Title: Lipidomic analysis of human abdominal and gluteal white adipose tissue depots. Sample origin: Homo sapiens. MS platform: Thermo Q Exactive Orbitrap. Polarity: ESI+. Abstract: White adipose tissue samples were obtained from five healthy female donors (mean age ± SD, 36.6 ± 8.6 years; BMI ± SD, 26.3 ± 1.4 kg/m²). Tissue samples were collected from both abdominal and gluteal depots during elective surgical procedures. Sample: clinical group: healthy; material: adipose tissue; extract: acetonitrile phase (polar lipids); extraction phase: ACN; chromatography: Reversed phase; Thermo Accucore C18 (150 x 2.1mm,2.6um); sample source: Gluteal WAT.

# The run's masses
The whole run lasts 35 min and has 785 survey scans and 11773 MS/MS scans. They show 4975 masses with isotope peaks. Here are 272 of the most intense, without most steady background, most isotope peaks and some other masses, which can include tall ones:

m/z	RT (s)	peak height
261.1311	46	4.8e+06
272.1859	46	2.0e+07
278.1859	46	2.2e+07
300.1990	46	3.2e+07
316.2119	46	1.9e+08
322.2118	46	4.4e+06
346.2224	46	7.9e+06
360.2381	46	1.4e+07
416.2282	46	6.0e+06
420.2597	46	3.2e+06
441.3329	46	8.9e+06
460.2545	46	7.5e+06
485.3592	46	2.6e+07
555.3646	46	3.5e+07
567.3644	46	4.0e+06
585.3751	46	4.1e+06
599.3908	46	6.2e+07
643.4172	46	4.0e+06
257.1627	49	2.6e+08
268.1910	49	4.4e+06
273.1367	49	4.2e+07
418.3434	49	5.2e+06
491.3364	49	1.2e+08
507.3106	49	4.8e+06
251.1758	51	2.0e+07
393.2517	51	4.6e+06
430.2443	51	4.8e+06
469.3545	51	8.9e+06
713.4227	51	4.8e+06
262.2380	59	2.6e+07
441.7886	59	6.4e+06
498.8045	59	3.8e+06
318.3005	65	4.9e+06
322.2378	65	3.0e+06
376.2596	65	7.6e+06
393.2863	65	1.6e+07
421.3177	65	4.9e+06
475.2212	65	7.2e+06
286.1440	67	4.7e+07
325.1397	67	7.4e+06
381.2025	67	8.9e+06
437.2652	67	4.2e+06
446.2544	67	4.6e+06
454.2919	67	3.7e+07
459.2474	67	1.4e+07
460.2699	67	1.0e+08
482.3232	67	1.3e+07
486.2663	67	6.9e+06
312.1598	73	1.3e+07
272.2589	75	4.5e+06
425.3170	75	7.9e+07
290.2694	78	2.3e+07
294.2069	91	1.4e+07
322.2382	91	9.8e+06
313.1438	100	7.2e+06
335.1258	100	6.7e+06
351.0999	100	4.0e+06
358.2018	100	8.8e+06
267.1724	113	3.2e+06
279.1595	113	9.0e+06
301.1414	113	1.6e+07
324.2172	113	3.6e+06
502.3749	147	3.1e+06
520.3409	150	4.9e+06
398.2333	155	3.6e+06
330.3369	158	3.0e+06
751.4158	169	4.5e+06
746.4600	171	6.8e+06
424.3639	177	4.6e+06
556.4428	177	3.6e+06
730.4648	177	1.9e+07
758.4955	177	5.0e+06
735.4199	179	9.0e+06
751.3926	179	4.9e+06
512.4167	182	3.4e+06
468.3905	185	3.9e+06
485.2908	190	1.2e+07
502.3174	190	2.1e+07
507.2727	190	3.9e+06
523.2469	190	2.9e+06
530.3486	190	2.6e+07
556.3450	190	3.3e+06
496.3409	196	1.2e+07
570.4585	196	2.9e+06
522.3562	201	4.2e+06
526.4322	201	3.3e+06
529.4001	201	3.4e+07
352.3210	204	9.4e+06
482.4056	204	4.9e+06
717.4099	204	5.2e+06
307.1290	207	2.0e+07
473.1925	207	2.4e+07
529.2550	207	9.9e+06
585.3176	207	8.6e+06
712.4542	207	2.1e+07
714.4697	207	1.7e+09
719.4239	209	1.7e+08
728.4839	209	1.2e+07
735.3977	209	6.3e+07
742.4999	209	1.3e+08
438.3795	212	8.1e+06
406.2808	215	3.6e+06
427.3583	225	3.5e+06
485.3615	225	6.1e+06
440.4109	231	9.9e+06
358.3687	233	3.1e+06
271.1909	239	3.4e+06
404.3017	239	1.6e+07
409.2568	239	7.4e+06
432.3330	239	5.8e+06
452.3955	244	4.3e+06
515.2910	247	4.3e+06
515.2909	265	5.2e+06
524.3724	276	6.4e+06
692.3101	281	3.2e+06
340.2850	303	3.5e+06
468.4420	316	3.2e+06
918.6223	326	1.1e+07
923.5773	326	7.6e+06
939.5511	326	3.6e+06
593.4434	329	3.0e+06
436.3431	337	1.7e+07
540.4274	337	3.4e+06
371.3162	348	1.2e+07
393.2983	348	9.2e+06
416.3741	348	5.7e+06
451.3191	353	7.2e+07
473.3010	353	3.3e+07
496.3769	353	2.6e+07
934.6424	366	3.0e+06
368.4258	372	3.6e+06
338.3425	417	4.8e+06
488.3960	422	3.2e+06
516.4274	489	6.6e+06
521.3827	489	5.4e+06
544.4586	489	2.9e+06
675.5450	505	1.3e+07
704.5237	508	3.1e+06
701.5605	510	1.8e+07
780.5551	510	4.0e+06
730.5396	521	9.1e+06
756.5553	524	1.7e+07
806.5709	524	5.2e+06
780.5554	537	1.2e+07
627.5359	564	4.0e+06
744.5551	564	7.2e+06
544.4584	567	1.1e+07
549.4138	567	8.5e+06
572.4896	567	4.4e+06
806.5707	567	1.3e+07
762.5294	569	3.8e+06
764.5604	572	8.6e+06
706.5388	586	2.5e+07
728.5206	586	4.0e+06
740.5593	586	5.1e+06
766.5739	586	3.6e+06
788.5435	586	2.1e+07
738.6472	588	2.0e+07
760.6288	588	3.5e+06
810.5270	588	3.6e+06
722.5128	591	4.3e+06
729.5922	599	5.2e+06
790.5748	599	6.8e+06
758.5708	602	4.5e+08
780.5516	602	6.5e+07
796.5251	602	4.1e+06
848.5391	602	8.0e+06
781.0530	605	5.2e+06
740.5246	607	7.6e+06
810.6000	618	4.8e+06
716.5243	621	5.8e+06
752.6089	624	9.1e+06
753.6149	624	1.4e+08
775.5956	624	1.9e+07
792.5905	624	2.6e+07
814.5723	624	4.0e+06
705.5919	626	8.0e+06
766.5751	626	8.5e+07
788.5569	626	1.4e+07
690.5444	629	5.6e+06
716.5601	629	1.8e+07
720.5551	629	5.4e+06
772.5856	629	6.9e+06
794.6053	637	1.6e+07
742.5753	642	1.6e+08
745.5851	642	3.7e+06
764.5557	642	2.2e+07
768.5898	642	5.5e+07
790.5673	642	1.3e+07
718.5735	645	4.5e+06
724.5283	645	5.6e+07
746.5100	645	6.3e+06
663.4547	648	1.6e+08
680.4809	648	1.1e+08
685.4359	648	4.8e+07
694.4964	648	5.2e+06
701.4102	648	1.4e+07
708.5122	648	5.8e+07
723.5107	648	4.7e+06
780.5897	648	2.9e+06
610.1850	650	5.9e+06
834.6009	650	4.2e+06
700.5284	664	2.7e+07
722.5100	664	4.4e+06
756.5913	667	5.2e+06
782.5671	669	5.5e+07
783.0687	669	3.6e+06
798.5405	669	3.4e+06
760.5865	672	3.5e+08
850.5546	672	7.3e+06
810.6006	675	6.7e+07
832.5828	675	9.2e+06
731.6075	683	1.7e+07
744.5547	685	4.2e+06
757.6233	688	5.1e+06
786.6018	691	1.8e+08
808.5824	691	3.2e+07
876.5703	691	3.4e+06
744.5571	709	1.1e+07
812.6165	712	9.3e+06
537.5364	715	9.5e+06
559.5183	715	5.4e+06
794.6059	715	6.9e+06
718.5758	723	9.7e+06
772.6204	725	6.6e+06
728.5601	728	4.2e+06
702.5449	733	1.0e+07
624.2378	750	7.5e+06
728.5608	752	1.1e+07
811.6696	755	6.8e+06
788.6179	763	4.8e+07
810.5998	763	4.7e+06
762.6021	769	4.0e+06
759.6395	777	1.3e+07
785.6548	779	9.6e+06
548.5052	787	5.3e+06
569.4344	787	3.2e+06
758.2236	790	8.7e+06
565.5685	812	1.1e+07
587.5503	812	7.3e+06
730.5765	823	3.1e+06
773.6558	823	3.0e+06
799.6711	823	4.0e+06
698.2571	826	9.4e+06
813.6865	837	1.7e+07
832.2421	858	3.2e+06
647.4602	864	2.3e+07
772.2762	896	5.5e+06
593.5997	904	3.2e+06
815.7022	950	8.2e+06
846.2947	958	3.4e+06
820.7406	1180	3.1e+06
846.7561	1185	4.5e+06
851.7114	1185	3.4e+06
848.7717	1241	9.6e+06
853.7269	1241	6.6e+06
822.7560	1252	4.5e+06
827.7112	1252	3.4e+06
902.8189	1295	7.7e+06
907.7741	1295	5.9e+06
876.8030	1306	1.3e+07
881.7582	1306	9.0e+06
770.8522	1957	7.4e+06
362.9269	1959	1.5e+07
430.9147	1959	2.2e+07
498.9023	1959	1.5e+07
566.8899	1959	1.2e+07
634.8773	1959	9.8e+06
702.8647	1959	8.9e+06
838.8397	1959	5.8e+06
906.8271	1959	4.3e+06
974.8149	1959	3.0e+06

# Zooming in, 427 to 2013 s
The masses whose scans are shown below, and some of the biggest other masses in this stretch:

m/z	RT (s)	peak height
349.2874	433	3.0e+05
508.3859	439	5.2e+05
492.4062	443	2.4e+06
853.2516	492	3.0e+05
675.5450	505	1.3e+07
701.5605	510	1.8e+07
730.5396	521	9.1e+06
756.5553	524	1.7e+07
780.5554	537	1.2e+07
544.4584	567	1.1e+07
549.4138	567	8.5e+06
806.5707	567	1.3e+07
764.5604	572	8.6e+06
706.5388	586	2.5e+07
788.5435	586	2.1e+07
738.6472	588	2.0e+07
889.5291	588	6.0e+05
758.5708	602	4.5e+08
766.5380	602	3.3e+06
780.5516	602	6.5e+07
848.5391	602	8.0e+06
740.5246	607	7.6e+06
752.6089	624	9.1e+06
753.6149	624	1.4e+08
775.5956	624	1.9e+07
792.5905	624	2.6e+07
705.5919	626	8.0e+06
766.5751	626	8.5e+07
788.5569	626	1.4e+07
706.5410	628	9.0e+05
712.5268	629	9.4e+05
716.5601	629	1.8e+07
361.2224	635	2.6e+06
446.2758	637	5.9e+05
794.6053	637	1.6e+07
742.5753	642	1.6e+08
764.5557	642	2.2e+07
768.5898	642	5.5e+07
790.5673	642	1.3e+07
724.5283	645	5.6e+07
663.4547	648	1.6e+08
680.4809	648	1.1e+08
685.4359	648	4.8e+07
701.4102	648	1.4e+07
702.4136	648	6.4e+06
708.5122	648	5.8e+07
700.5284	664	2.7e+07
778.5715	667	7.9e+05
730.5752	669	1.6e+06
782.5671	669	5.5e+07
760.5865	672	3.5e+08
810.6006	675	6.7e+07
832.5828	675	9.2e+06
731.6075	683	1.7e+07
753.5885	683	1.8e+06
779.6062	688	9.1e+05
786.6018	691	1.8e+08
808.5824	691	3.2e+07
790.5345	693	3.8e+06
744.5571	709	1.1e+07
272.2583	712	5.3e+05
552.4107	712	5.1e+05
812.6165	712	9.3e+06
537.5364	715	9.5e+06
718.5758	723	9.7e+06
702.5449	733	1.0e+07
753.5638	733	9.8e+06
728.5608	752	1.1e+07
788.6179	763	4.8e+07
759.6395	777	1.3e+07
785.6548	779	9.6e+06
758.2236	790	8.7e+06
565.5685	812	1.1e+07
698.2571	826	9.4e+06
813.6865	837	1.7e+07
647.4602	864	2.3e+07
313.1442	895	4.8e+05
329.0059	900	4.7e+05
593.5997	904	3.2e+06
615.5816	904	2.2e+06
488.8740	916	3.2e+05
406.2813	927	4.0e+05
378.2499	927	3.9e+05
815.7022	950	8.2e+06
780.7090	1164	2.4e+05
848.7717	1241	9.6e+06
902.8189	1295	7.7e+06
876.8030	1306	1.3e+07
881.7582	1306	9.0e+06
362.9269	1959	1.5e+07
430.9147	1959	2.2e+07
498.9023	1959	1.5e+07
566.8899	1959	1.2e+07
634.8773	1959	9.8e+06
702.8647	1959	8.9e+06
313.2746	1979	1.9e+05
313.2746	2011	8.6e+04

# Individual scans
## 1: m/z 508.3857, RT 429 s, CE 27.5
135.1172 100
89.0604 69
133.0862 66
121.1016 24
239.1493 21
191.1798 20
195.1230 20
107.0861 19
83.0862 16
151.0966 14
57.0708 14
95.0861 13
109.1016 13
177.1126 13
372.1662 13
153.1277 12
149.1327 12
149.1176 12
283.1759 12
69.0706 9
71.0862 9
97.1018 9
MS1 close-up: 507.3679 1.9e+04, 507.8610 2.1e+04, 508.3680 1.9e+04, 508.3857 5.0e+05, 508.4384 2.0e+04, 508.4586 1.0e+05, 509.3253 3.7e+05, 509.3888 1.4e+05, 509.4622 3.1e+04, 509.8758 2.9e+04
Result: Likely formula C26H50O8 ([M+NH4]+, ion C26H54NO8+). Estimated probability 0.77.
Assigned peaks:
  57.0708 C4H9+
  69.0706 C5H9+
  71.0862 C5H11+
  83.0862 C6H11+
  89.0604 C4H9O2+
  95.0861 C7H11+
  97.1018 C7H13+
  107.0861 C8H11+
  109.1016 C8H13+
  121.1016 C9H13+
  133.0862 C6H13O3+
  135.1172 C10H15+
  149.1176 C7H17O3+
  149.1327 C11H17+
  151.0966 C6H15O4+
  153.1277 C10H17O+
  177.1126 C8H17O4+
  191.1798 C14H23+
  195.1230 C8H19O5+
  239.1493 C10H23O6+
  283.1759 C12H27O7+

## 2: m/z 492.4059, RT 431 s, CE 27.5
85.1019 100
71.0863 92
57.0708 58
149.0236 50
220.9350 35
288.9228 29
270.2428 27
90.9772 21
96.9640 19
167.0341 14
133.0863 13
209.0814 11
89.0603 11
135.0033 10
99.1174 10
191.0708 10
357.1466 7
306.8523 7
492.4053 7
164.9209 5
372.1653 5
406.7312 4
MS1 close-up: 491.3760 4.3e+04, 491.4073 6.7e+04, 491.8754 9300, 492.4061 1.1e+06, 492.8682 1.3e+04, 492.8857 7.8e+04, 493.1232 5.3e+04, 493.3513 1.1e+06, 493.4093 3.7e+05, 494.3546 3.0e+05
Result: Tentative composition C30H54NO4+. Estimated probability 0.72. Likely class: Benzene and substituted derivatives.
Assigned peaks:
  57.0708 C4H9+
  71.0863 C5H11+
  85.1019 C6H13+
  99.1174 C7H15+
  149.0236 C8H5O3+
  167.0341 C8H7O4+
  191.0708 C11H11O3+
  209.0814 C11H13O4+
  270.2428 C16H32NO2+
  492.4053 C30H54NO4+ precursor

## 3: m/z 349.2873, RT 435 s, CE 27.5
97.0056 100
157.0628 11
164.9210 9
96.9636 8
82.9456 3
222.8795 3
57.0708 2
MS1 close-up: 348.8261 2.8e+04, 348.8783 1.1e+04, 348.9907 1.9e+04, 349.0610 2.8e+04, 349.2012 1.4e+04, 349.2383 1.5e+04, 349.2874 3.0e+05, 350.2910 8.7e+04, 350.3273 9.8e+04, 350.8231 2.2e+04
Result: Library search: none. Ranked ion formulas (unconfirmed): C19H42O3P+ 0.18.

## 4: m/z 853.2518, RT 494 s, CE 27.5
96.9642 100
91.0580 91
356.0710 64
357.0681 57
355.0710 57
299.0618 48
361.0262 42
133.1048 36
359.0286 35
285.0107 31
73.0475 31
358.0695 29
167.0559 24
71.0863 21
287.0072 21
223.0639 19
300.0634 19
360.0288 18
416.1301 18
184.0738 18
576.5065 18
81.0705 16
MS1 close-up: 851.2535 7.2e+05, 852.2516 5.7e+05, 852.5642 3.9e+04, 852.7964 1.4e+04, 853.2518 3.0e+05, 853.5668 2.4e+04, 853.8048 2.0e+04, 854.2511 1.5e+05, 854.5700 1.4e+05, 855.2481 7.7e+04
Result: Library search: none. Formula: undetermined. Low-mass fragments fit 81.0705 C6H9+.

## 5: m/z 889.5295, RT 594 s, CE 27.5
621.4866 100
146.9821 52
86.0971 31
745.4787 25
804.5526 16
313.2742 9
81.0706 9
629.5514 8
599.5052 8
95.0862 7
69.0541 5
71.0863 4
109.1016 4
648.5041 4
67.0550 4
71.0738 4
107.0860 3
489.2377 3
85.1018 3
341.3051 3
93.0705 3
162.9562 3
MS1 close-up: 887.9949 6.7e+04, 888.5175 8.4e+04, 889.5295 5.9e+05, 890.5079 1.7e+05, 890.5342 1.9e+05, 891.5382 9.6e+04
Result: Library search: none. Formula: undetermined. Low-mass fragments fit 95.0862 C7H11+, 86.0971 C5H12N+.

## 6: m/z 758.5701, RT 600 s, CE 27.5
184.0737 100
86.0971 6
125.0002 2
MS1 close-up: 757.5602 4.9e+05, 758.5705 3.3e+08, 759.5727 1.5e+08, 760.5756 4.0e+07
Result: Lipid PC 34:2 (C42H80NO8P, [M+H]+); chains and positions are not fixed. Estimated probability 0.99.
Assigned peaks:
  86.0971 C5H12N+
  184.0737 C5H15NO4P+

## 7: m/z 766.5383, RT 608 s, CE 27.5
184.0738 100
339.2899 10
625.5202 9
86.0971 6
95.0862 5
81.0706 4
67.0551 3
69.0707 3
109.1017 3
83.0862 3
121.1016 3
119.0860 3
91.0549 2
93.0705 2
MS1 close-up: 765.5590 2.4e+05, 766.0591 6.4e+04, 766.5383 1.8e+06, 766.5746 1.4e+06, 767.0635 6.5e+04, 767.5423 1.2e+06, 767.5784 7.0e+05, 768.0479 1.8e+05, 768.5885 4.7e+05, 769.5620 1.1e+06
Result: Ion formula C43H77NO8P+; adduct and structure open. Estimated probability 0.93. Likely class: Glycerophospholipids.
Assigned peaks:
  81.0706 C6H9+
  86.0971 C5H12N+
  95.0862 C7H11+
  184.0738 C5H15NO4P+
  339.2899 C21H39O3+
  625.5202 C41H69O4+

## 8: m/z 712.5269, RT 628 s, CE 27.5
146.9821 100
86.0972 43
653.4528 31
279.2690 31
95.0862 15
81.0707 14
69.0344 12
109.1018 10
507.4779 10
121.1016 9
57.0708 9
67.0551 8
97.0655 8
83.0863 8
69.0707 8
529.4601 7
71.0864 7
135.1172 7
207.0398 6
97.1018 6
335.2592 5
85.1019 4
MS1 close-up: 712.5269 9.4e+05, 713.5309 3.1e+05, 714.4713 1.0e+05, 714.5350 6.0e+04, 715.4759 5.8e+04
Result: Lipid PC O-30:1 (C38H76NO7P, [M+Na]+); chains and positions are not fixed. Estimated probability 0.93.
Assigned peaks:
  57.0708 C4H9+
  67.0551 C5H7+
  69.0344 C4H5O+
  69.0707 C5H9+
  71.0864 C5H11+
  81.0707 C6H9+
  83.0863 C6H11+
  85.1019 C6H13+
  86.0972 C5H12N+
  95.0862 C7H11+
  97.0655 C6H9O+
  97.1018 C7H13+
  109.1018 C8H13+
  121.1016 C9H13+
  135.1172 C10H15+
  146.9821 C2H5NaO4P+
  207.0398 C5H13NaO5P+
  279.2690 C19H35O+
  335.2592 C21H35O3+
  507.4779 C33H63O3+
  529.4601 C33H62NaO3+
  653.4528 C35H67NaO7P+ (C3H9N lost)

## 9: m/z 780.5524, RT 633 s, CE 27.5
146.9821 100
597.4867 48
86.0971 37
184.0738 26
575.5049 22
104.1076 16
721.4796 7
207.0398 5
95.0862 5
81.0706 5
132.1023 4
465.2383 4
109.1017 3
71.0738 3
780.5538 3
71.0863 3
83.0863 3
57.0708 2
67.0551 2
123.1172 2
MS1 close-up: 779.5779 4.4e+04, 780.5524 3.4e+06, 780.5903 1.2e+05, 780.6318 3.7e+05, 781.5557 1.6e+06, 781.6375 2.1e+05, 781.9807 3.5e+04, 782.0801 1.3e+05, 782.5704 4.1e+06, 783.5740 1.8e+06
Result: This mass peaks at the same time as that of scan 6, and the two masses fit one molecule, C42H80NO8P, as [M+H]+ there and [M+Na]+ here. That would make the ion C42H80NNaO8P+.
Assigned peaks:
  81.0706 C6H9+
  86.0971 C5H12N+
  95.0862 C7H11+
  104.1076 C5H14NO+
  132.1023 C6H14NO2+
  146.9821 C2H5NaO4P+
  207.0398 C5H13NaO5P+
  575.5049 C37H67O4+
  721.4796 C39H71NaO8P+ (C3H9N lost)
  780.5538 C42H80NNaO8P+ precursor

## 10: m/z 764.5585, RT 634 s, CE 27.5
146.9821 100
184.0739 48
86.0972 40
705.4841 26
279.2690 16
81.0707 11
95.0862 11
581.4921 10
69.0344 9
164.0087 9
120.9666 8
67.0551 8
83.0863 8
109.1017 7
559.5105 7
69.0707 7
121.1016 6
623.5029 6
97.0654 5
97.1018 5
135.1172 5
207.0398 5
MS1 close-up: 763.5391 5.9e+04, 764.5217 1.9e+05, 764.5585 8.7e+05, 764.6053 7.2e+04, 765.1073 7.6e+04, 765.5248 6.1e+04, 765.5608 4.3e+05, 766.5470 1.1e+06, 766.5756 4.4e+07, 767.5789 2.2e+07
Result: Likely formula C42H80NO7P ([M+Na]+, ion C42H80NNaO7P+). Estimated probability 0.92. Likely class: Glycerophospholipids.
Assigned peaks:
  67.0551 C5H7+
  69.0344 C4H5O+
  69.0707 C5H9+
  81.0707 C6H9+
  83.0863 C6H11+
  86.0972 C5H12N+
  95.0862 C7H11+
  97.0654 C6H9O+
  97.1018 C7H13+
  109.1017 C8H13+
  121.1016 C9H13+
  135.1172 C10H15+
  146.9821 C2H5NaO4P+
  164.0087 C2H8NNaO4P+
  207.0398 C5H13NaO5P+
  279.2690 C19H35O+
  559.5105 C37H67O3+
  705.4841 C39H71NaO7P+ (C3H9N lost)

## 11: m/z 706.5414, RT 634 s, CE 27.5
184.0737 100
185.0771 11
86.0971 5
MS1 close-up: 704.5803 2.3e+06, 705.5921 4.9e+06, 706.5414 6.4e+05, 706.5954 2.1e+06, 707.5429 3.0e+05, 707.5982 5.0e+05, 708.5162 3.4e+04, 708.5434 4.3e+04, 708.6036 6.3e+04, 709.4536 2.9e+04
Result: Likely formula C38H76NO8P ([M+H]+, ion C38H77NO8P+). Estimated probability 0.97. Likely class: Glycerophospholipids.
Assigned peaks:
  86.0971 C5H12N+
  184.0737 C5H15NO4P+

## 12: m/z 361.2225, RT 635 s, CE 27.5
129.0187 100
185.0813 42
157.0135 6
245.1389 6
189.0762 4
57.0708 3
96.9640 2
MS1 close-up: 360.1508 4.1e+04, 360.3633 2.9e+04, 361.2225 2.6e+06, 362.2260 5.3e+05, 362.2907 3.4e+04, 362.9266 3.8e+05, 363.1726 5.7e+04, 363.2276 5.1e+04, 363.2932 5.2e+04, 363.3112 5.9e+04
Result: [M+H]+ of Tributyl citrate (C18H32O7); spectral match. CCCCOC(=O)CC(O)(CC(=O)OCCCC)C(=O)OCCCC. (Organic acids and derivatives > Carboxylic acids and derivatives).
Assigned peaks:
  57.0708 C4H9+ (*CCCC)
  129.0187 C5H5O4+
  157.0135 C6H5O5+
  185.0813 C9H13O4+

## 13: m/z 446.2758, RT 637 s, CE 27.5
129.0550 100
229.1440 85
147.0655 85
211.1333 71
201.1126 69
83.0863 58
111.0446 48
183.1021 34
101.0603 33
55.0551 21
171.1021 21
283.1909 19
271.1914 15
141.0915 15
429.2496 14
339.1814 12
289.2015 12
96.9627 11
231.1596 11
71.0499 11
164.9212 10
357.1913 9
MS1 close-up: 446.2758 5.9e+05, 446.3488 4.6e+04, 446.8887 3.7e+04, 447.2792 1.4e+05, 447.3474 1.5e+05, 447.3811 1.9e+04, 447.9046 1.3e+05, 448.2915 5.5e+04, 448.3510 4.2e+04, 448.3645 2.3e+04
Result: Likely formula C22H36O8 ([M+NH4]+, ion C22H40NO8+). Estimated probability 0.92.
Assigned peaks:
  55.0551 C4H7+
  71.0499 C4H7O+
  83.0863 C6H11+
  101.0603 C5H9O2+
  111.0446 C6H7O2+
  129.0550 C6H9O3+
  141.0915 C8H13O2+
  147.0655 C6H11O4+
  171.1021 C9H15O3+
  183.1021 C10H15O3+
  201.1126 C10H17O4+
  211.1333 C12H19O3+
  229.1440 C12H21O4+
  231.1596 C12H23O4+
  271.1914 C15H27O4+
  283.1909 C16H27O4+
  289.2015 C15H29O5+
  357.1913 C18H29O7+ (C4H11NO lost)
  429.2496 C22H37O8+ (NH3 lost)
Structure candidates for C22H36O8 [M+NH4]+, most likely first:
  O=C1CCCCC(=O)OCCCCOC(=O)CCCCC(=O)OCCCCCCO1 (in silico) (0.09)
  CC1(C)COC(=O)CCCCC(=O)OCC(C)(C)COC(=O)CCCCC(=O)OC1 (0.04)
  O=C1CCCCCCC(=O)OCCCCOC(=O)CCCCC(=O)OCCCCO1 (in silico) (0.03)
  none of these (0.84)

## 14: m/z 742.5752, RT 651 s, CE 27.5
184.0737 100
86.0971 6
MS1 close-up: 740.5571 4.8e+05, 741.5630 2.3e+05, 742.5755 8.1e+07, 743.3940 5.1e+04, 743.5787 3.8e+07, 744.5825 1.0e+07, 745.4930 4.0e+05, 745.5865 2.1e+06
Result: This mass peaks at the same time as that of scan 10, and together they fit one molecule, C42H80NO7P, as [M+Na]+ there and [M+H]+ here. Likely the lipid PC O-34:3 (C42H80NO7P, [M+H]+). Estimated probability 0.86.
Assigned peaks:
  86.0971 C5H12N+
  184.0737 C5H15NO4P+

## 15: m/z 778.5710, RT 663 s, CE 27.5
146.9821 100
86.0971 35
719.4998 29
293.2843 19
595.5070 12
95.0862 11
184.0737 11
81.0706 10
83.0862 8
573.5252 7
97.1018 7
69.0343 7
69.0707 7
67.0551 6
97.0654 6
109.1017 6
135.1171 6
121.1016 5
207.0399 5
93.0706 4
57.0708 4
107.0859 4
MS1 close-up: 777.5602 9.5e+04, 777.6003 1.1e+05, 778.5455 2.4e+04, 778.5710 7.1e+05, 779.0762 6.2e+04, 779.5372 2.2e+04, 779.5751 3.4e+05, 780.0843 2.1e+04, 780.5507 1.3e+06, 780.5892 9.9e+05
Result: Best formula C43H82NO7P as [M+Na]+; not identified further.
Assigned peaks:
  67.0551 C5H7+
  69.0343 C4H5O+
  69.0707 C5H9+
  81.0706 C6H9+
  83.0862 C6H11+
  86.0971 C5H12N+
  93.0706 C7H9+
  95.0862 C7H11+
  97.0654 C6H9O+
  97.1018 C7H13+
  109.1017 C8H13+
  121.1016 C9H13+
  135.1171 C10H15+
  146.9821 C2H5NaO4P+
  207.0399 C5H13NaO5P+
  293.2843 C20H37O+
  573.5252 C38H69O3+
  719.4998 C40H73NaO7P+ (C3H9N lost)

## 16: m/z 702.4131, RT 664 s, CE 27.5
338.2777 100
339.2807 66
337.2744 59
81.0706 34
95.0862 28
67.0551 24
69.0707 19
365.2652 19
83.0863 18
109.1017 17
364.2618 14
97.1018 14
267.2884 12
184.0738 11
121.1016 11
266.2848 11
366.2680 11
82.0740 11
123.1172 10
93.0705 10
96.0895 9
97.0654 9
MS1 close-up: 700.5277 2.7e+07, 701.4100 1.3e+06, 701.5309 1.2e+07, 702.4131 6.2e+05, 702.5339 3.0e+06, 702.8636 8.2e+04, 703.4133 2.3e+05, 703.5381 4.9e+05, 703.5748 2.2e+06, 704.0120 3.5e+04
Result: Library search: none. Formula: undetermined. Low-mass fragments fit 123.1172 C9H15+, 121.1016 C9H13+, 109.1017 C8H13+, 97.1018 C7H13+, 97.0654 C6H9O+, 95.0862 C7H11+, 93.0705 C7H9+. The spectrum may be mixed.

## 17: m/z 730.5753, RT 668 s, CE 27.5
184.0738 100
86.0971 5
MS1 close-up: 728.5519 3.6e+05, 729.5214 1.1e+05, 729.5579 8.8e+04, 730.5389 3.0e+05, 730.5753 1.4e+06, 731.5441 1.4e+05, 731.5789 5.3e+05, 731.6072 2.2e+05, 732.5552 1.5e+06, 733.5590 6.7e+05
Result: Tentative composition C41H81NO7P+.
Assigned peaks:
  86.0971 C5H12N+
  184.0738 C5H15NO4P+

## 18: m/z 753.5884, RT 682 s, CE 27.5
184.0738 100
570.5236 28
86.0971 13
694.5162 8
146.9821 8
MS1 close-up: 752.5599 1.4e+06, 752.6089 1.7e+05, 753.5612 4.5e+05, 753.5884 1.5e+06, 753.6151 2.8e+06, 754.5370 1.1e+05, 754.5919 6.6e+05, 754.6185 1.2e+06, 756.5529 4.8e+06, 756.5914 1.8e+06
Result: Ion formula C41H83N2NaO6P+; adduct and structure open. Estimated probability 0.91. Likely class: Sphingolipids.
Assigned peaks:
  86.0971 C5H12N+
  146.9821 C2H5NaO4P+
  570.5236 C36H69NNaO2+
  694.5162 C38H74NNaO6P+ (C3H9N lost)

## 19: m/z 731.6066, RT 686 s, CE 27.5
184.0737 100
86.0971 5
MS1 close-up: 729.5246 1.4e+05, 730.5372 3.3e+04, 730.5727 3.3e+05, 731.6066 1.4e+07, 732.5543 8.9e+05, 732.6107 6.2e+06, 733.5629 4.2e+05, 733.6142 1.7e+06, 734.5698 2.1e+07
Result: Fragments are those of a sphingomyelin. Mass fits SM 36:1;O2, C41H83N2O6P, as [M+H]+. Only the total of carbons and double bonds is known.
Assigned peaks:
  86.0971 C5H12N+
  184.0737 C5H15NO4P+

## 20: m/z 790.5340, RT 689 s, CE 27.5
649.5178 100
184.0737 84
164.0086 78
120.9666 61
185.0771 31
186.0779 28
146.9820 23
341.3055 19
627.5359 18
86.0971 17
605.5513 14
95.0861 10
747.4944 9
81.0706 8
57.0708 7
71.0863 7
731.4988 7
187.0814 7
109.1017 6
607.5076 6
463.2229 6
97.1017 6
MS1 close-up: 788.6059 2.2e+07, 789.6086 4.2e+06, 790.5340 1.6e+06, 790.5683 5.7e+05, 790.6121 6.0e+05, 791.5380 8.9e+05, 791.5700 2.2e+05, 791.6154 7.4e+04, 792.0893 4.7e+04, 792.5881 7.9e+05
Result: Tentative composition C43H78NNaO8P+. Estimated probability 0.82. Likely class: Glycerophospholipids.
Assigned peaks:
  57.0708 C4H9+
  71.0863 C5H11+
  81.0706 C6H9+
  86.0971 C5H12N+
  95.0861 C7H11+
  97.1017 C7H13+
  109.1017 C8H13+
  146.9820 C2H5NaO4P+
  164.0086 C2H8NNaO4P+
  341.3055 C21H41O3+
  463.2229 C23H37NaO6P+
  649.5178 C41H70NaO4+
  731.4988 C41H73NaO7P+ (C2H5NO lost)
  747.4944 C41H73NaO8P+ (C2H5N lost)

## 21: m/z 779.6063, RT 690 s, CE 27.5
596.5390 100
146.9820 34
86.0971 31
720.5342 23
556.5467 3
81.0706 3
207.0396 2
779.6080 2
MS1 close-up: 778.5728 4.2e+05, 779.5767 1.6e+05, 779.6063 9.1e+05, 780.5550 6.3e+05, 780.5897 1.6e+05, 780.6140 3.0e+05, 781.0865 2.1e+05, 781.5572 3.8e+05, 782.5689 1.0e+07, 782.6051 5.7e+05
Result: Lipid SM 38:2;O2 (C43H85N2O6P, [M+Na]+); chains and positions are not fixed. This ion alone may not settle the call. Estimated probability 0.90.
Assigned peaks:
  86.0971 C5H12N+
  146.9820 C2H5NaO4P+
  596.5390 C38H71NNaO2+
  720.5342 C40H76NNaO6P+ (C3H9N lost)
  779.6080 C43H85N2NaO6P+ precursor

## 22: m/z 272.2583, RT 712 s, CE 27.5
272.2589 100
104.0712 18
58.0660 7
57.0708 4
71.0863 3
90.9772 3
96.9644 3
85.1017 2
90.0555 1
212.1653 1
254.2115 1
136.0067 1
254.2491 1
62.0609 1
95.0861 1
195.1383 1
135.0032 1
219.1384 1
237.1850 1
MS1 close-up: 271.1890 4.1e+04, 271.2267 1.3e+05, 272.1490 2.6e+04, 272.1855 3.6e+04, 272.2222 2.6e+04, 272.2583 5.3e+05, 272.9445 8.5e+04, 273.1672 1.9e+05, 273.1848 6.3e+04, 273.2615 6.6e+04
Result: [M+H]+ of C16H33NO2; a weak lead is 2-(Dodecyldimethylammonio)acetate, CCCCCCCCCCCC[N+](C)(C)CC(=O)[O-] or something close to it. Estimated probability 0.70. Likely class: Carboxylic acids and derivatives.
Assigned peaks:
  57.0708 C4H9+
  58.0660 C3H8N+
  62.0609 C2H8NO+
  71.0863 C5H11+
  85.1017 C6H13+
  90.0555 C3H8NO2+
  95.0861 C7H11+
  104.0712 C4H10NO2+
  254.2491 C16H32NO+ (H2O lost)
  272.2589 C16H34NO2+ precursor

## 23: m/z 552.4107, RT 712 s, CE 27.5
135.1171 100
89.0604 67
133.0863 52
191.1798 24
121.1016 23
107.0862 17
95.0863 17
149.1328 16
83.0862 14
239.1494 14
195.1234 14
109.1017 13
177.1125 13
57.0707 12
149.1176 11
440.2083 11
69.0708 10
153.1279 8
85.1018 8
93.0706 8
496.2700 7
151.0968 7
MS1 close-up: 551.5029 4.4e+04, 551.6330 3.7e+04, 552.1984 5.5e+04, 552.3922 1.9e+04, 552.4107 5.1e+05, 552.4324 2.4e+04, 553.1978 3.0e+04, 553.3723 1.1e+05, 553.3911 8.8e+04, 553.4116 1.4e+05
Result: Tentative composition C28H58NO9+. Estimated probability 0.64.
Assigned peaks:
  57.0707 C4H9+
  69.0708 C5H9+
  83.0862 C6H11+
  85.1018 C6H13+
  89.0604 C4H9O2+
  93.0706 C7H9+
  95.0863 C7H11+
  107.0862 C8H11+
  109.1017 C8H13+
  121.1016 C9H13+
  133.0863 C6H13O3+
  135.1171 C10H15+
  149.1176 C7H17O3+
  149.1328 C11H17+
  151.0968 C6H15O4+
  153.1279 C10H17O+
  177.1125 C8H17O4+
  191.1798 C14H23+
  195.1234 C8H19O5+
  239.1494 C10H23O6+

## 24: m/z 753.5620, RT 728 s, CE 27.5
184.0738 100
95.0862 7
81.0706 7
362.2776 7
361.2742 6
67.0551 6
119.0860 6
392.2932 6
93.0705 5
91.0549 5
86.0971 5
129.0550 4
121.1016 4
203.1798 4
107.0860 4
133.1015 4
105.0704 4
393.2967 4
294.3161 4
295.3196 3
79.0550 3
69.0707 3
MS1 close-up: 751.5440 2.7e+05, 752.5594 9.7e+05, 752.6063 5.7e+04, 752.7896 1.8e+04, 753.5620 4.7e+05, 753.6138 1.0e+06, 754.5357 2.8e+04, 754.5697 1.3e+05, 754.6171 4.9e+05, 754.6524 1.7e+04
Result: Ion formula C43H79NO7P+; adduct and structure open. Estimated probability 0.96. Likely class: Glycerophospholipids. What was isolated is the M+1 isotope of that ion. The spectrum may be mixed.

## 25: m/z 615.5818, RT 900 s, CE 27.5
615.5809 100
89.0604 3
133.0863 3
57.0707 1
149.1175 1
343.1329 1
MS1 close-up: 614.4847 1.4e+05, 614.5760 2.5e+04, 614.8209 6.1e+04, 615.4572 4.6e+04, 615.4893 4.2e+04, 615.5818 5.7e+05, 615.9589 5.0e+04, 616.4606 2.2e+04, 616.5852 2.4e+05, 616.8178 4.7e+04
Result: Likely CCCCCCCCCCCCCCCCCC(=O)NCCNC(=O)CCCCCCCCCCCCCCCCC or a close isomer (C38H76N2O2, [M+Na]+). Estimated probability 0.71. Likely class: Fatty Acyls. This ion alone may not settle the call.
Assigned peaks:
  57.0707 C4H9+
  615.5809 C38H76N2NaO2+ precursor

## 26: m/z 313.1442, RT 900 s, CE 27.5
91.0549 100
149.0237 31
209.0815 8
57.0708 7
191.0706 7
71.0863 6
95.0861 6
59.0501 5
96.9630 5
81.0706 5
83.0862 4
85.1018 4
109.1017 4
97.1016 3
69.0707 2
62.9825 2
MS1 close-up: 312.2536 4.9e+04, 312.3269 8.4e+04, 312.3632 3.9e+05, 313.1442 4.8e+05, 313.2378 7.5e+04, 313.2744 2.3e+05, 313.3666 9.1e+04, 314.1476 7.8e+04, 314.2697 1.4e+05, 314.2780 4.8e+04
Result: Likely Benzyl butyl phthalate, CCCCOC(=O)c1ccccc1C(=O)OCc1ccccc1 or a close isomer (C19H20O4, [M+H]+). Estimated probability 0.90. Likely class: Benzene and substituted derivatives. The spectrum may be mixed.
Assigned peaks:
  57.0708 C4H9+
  59.0501 C3H7O+
  71.0863 C5H11+
  81.0706 C6H9+
  83.0862 C6H11+
  85.1018 C6H13+
  91.0549 C7H7+
  95.0861 C7H11+
  149.0237 C8H5O3+
  191.0706 C11H11O3+
  209.0815 C11H13O4+

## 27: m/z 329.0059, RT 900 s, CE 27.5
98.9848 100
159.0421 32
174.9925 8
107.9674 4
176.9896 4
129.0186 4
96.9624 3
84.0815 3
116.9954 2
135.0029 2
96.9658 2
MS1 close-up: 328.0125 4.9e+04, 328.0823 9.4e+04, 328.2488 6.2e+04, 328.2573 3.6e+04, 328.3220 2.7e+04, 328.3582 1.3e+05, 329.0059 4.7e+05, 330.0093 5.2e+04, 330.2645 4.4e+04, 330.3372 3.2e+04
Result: Tentative composition C9H19Cl3O4P+. What was isolated is the M+2 isotope of that ion.

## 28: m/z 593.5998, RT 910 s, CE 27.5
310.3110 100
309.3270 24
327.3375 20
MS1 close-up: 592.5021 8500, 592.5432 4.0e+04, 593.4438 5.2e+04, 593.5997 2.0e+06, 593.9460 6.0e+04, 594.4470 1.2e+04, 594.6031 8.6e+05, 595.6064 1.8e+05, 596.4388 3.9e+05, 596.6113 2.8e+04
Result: Comes out with scan 25, and the two masses fit one molecule, C38H76N2O2, as [M+Na]+ there and [M+H]+ here. Likely CCCCCCCCCCCCCCCCCC(=O)NCCNC(=O)CCCCCCCCCCCCCCCCC or a close isomer (C38H76N2O2, [M+H]+). Estimated probability 0.75. Likely class: Fatty Acyls.
Assigned peaks:
  309.3270 C20H41N2+
  310.3110 C20H40NO+
  327.3375 C20H43N2O+

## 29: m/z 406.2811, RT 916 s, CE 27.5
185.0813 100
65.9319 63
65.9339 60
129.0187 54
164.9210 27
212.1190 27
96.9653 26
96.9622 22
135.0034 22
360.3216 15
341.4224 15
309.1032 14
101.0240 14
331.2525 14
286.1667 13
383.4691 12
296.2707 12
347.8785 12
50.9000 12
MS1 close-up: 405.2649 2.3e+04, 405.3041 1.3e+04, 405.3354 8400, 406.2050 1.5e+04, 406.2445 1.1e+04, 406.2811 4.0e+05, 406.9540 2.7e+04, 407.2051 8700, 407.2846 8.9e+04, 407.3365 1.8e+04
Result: Ion formula C20H40NO7+; adduct and structure open. This scan alone may not settle the call. Some main peaks are unassigned, so the spectrum may be mixed.

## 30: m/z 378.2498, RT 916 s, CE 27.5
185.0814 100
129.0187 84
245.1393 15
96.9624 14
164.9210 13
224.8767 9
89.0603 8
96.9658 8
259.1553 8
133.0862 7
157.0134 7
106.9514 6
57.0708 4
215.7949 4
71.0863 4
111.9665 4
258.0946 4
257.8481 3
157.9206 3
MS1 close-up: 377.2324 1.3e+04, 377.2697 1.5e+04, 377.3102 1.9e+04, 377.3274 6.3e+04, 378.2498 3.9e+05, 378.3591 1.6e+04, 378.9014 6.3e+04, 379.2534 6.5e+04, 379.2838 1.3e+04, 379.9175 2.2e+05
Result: [M+NH4]+ of C18H32O7, probably Tributyl citrate, CCCCOC(=O)CC(O)(CC(=O)OCCCC)C(=O)OCCCC. Estimated probability 0.72. Likely class: Carboxylic acids and derivatives.
Assigned peaks:
  57.0708 C4H9+ (*CCCC)
  89.0603 C4H9O2+
  129.0187 C5H5O4+
  133.0862 C6H13O3+
  157.0134 C6H5O5+
  185.0814 C9H13O4+
  245.1393 C12H21O5+ (*C(O)(CC(=O)OCCCC)C(=O)OCCCC)
  259.1553 C13H23O5+
Structure candidates for C18H32O7 [M+NH4]+, most likely first:
  Tributyl citrate, CCCCOC(=O)CC(O)(CC(=O)OCCCC)C(=O)OCCCC (0.72)
  tris(2-methylpropyl) 2-hydroxypropane-1,2,3-tricarboxylate, CC(C)COC(=O)CC(O)(CC(=O)OCC(C)C)C(=O)OCC(C)C (0.05)
  dibutyl 2-(1-butylperoxyethenyl)-2-hydroxybutanedioate, C=C(OOCCCC)C(O)(CC(=O)OCCCC)C(=O)OCCCC (0.03)
  none of these (0.20)

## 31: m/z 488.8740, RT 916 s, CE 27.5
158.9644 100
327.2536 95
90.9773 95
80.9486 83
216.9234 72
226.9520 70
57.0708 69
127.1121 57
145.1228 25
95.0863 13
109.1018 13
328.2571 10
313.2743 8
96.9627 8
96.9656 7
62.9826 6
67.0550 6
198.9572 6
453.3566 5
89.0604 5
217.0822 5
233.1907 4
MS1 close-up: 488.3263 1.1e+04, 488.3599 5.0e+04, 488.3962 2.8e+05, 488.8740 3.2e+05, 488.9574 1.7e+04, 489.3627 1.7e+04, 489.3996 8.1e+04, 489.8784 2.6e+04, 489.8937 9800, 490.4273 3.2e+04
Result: Likely salt cluster ion: C6O6ClF9Na5+. Estimated probability 0.73.

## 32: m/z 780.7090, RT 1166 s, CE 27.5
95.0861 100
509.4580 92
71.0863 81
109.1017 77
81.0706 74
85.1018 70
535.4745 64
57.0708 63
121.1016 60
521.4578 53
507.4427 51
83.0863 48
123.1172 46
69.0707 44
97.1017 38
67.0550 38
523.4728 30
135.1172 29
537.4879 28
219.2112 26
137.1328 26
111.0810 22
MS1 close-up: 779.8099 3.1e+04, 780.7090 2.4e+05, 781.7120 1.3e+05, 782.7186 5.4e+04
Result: Lipid: TG 45:1 (C48H90O6, [M+NH4]+). Only the total of carbons and double bonds is known.
Assigned peaks:
  57.0708 C4H9+
  67.0550 C5H7+
  69.0707 C5H9+
  71.0863 C5H11+
  81.0706 C6H9+
  83.0863 C6H11+
  85.1018 C6H13+
  95.0861 C7H11+
  97.1017 C7H13+
  109.1017 C8H13+
  111.0810 C7H11O+
  121.1016 C9H13+
  123.1172 C9H15+
  135.1172 C10H15+
  137.1328 C10H17+
  219.2112 C16H27+
  507.4427 C32H59O4+
  509.4580 C32H61O4+
  521.4578 C33H61O4+
  523.4728 C33H63O4+
  535.4745 C34H63O4+
  537.4879 C34H65O4+

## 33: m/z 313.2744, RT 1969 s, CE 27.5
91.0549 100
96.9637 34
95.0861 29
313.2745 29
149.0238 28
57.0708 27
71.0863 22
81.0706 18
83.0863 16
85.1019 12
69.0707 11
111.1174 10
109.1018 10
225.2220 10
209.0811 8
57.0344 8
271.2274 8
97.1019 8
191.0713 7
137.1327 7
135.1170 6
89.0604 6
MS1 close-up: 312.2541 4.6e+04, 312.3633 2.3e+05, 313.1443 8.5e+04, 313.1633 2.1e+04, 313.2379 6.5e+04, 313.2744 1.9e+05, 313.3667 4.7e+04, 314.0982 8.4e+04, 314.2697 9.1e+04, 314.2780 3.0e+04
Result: Ion formula C19H37O3+; adduct and structure open. Possibly formed in the source. Estimated probability 0.94.
Assigned peaks:
  57.0344 C3H5O+
  57.0708 C4H9+
  69.0707 C5H9+
  71.0863 C5H11+
  81.0706 C6H9+
  83.0863 C6H11+
  85.1019 C6H13+
  91.0549 C7H7+
  95.0861 C7H11+
  97.1019 C7H13+
  109.1018 C8H13+
  111.1174 C8H15+
  135.1170 C10H15+
  137.1327 C10H17+
  225.2220 C15H29O+ (C4H8O2 lost)
  271.2274 C16H31O3+ (C3H6 lost)
  313.2745 C19H37O3+ precursor

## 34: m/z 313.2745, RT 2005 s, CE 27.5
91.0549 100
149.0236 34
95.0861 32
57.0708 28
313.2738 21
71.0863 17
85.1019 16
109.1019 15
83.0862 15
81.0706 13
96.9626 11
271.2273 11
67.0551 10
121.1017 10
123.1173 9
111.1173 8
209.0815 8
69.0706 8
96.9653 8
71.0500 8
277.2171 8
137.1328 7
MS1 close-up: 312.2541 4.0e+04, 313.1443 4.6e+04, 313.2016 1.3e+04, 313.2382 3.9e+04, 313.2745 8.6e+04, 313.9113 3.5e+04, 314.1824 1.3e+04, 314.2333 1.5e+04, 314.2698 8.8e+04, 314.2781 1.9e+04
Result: Ion formula C19H37O3+; adduct and structure open. Possibly formed in the source. Estimated probability 1.00.
Assigned peaks:
  57.0708 C4H9+
  67.0551 C5H7+
  69.0706 C5H9+
  71.0500 C4H7O+
  71.0863 C5H11+
  81.0706 C6H9+
  83.0862 C6H11+
  85.1019 C6H13+
  91.0549 C7H7+
  95.0861 C7H11+
  109.1019 C8H13+
  111.1173 C8H15+
  121.1017 C9H13+
  123.1173 C9H15+
  137.1328 C10H17+
  271.2273 C16H31O3+ (C3H6 lost)
  313.2738 C19H37O3+ precursor

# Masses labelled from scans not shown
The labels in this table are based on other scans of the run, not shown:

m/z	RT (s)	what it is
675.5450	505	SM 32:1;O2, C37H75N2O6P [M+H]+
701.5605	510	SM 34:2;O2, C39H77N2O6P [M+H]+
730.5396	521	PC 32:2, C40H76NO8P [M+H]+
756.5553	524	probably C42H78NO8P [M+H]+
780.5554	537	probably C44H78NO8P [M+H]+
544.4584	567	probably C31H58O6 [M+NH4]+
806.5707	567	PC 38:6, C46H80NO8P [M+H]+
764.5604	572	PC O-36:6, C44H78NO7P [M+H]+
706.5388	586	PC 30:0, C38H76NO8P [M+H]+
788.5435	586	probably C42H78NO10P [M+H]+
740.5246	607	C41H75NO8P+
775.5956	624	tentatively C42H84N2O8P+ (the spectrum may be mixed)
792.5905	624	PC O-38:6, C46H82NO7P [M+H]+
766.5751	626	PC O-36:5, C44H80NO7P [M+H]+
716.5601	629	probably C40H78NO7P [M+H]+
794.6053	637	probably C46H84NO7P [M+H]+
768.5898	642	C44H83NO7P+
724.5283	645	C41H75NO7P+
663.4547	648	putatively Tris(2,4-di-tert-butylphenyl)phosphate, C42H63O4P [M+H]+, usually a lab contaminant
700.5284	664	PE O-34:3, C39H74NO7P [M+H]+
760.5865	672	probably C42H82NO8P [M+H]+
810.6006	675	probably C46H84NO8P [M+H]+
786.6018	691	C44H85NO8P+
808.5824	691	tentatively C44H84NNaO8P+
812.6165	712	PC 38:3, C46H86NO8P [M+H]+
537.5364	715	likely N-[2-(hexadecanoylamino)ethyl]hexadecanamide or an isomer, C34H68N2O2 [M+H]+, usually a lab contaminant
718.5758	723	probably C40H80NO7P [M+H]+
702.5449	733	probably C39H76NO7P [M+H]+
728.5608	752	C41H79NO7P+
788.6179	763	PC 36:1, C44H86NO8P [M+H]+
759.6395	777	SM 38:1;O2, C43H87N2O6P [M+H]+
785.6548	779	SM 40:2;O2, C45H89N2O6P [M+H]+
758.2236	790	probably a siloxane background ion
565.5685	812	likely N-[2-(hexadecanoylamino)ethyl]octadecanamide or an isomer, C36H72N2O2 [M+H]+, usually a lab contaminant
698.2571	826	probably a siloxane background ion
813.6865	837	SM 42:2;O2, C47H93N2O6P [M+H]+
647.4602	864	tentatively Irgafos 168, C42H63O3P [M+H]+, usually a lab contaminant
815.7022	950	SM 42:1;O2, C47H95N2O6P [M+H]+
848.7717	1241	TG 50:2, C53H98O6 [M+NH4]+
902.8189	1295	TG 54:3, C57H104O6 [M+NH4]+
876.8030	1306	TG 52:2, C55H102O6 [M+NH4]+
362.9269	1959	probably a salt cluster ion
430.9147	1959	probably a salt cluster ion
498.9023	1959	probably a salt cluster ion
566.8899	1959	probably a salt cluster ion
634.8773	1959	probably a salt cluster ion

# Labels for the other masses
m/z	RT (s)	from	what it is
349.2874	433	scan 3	not assigned
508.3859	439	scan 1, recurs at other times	probably C26H50O8 [M+NH4]+ (perhaps background, or a peak's tail)
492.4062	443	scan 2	tentatively C30H54NO4+
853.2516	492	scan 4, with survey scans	probably an isotope peak of 850.2529
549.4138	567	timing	probably [M+Na]+ of the molecule that gives 544.4584 (C31H58O6)
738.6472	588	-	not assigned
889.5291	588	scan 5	not assigned
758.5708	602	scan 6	PC 34:2, C42H80NO8P [M+H]+
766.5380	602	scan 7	C43H77NO8P+
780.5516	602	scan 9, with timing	probably [M+Na]+ of the molecule that gives 758.5708 (PC 34:2)
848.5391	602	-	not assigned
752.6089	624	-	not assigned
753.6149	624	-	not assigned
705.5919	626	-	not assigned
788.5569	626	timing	probably [M+Na]+ of the molecule that gives 766.5751 (PC O-36:5)
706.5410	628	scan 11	probably C38H76NO8P [M+H]+
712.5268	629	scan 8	PC O-30:1, C38H76NO7P [M+Na]+
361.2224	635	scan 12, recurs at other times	putatively Tributyl citrate, C18H32O7 [M+H]+, usually a lab contaminant (perhaps background, or a peak's tail)
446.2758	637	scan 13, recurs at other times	probably C22H36O8 [M+NH4]+ (perhaps background, or a peak's tail)
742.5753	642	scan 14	likely PC O-34:3, C42H80NO7P [M+H]+
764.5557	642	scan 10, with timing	probably [M+Na]+ of the molecule that gives 742.5753 (likely PC O-34:3)
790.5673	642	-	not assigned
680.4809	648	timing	probably [M+NH4]+ of the molecule that gives 663.4547 (putatively Tris(2,4-di-tert-butylphenyl)phosphate), usually a lab contaminant
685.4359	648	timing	probably [M+Na]+ of the molecule that gives 663.4547 (putatively Tris(2,4-di-tert-butylphenyl)phosphate), usually a lab contaminant
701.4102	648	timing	probably [M+K]+ of the molecule that gives 663.4547 (putatively Tris(2,4-di-tert-butylphenyl)phosphate), usually a lab contaminant
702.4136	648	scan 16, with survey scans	probably an isotope peak of 701.4102
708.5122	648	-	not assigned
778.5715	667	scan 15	probably C43H82NO7P [M+Na]+
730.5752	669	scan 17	tentatively C41H81NO7P+
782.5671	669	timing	probably [M+Na]+ of the molecule that gives 760.5865 (C42H82NO8P)
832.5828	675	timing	probably [M+Na]+ of the molecule that gives 810.6006 (C46H84NO8P)
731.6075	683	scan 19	SM 36:1;O2, C41H83N2O6P [M+H]+
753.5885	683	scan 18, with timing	probably [M+Na]+ of the molecule that gives 731.6075 (SM 36:1;O2)
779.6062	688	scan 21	likely SM 38:2;O2, C43H85N2O6P [M+Na]+
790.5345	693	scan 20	tentatively C43H78NNaO8P+
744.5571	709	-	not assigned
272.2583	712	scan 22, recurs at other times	tentatively 2-(Dodecyldimethylammonio)acetate or an isomer, C16H33NO2 [M+H]+, usually a lab contaminant (perhaps background, or a peak's tail)
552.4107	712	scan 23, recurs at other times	tentatively C28H58NO9+ (perhaps background, or a peak's tail)
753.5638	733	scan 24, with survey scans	probably an isotope peak of 752.5604
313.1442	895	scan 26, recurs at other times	likely Benzyl butyl phthalate or an isomer, C19H20O4 [M+H]+ (the spectrum may be mixed), usually a lab contaminant (perhaps background, or a peak's tail)
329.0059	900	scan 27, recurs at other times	perhaps an isotope peak of C9H19Cl3O4P+ (perhaps background, or a peak's tail)
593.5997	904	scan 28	likely CCCCCCCCCCCCCCCCCC(=O)NCCNC(=O)CCCCCCCCCCCCCCCCC or an isomer, C38H76N2O2 [M+H]+, usually a lab contaminant
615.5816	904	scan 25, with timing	probably [M+Na]+ of the molecule that gives 593.5997 (C38H76N2O2), usually a lab contaminant
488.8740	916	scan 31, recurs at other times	probably a salt cluster ion (perhaps background, or a peak's tail)
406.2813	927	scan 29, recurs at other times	probably C20H40NO7+ (the spectrum may be mixed) (perhaps background, or a peak's tail)
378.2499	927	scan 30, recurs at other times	likely Tributyl citrate, C18H32O7 [M+NH4]+, usually a lab contaminant (perhaps background, or a peak's tail)
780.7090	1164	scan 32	TG 45:1, C48H90O6 [M+NH4]+
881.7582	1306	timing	probably [M+Na]+ of the molecule that gives 876.8030 (TG 52:2)
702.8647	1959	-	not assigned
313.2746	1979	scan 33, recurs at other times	C19H37O3+ (perhaps background, or a peak's tail)
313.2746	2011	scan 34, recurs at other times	C19H37O3+ (perhaps background, or a peak's tail)

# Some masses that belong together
- At 567 s, 2 masses probably come from one molecule, C31H58O6: 544.4584 [M+NH4]+ and 549.4138 [M+Na]+.
- At 602 s, 2 masses probably come from one molecule, PC 34:2 (C42H80NO8P): 758.5708 [M+H]+ and 780.5516 [M+Na]+.
- At 626 s, 2 masses probably come from one molecule, PC O-36:5 (C44H80NO7P): 766.5751 [M+H]+ and 788.5569 [M+Na]+.
- At 642 s, 2 masses probably come from one molecule, likely PC O-34:3 (C42H80NO7P): 742.5753 [M+H]+ and 764.5557 [M+Na]+.
- At 648 s, 4 masses probably come from one molecule, putatively Tris(2,4-di-tert-butylphenyl)phosphate (C42H63O4P), usually a lab contaminant: 663.4547 [M+H]+, 685.4359 [M+Na]+, 680.4809 [M+NH4]+ and 701.4102 [M+K]+.
- At 672 s, 2 masses probably come from one molecule, C42H82NO8P: 760.5865 [M+H]+ and 782.5671 [M+Na]+.
- At 675 s, 2 masses probably come from one molecule, C46H84NO8P: 810.6006 [M+H]+ and 832.5828 [M+Na]+.
- At 683 s, 2 masses probably come from one molecule, SM 36:1;O2 (C41H83N2O6P): 731.6075 [M+H]+ and 753.5885 [M+Na]+.
- At 904 s, 2 masses probably come from one molecule, likely CCCCCCCCCCCCCCCCCC(=O)NCCNC(=O)CCCCCCCCCCCCCCCCC or an isomer (C38H76N2O2), usually a lab contaminant: 593.5997 [M+H]+ and 615.5816 [M+Na]+.
- At 1306 s, 2 masses probably come from one molecule, TG 52:2 (C55H102O6): 876.8030 [M+NH4]+ and 881.7582 [M+Na]+.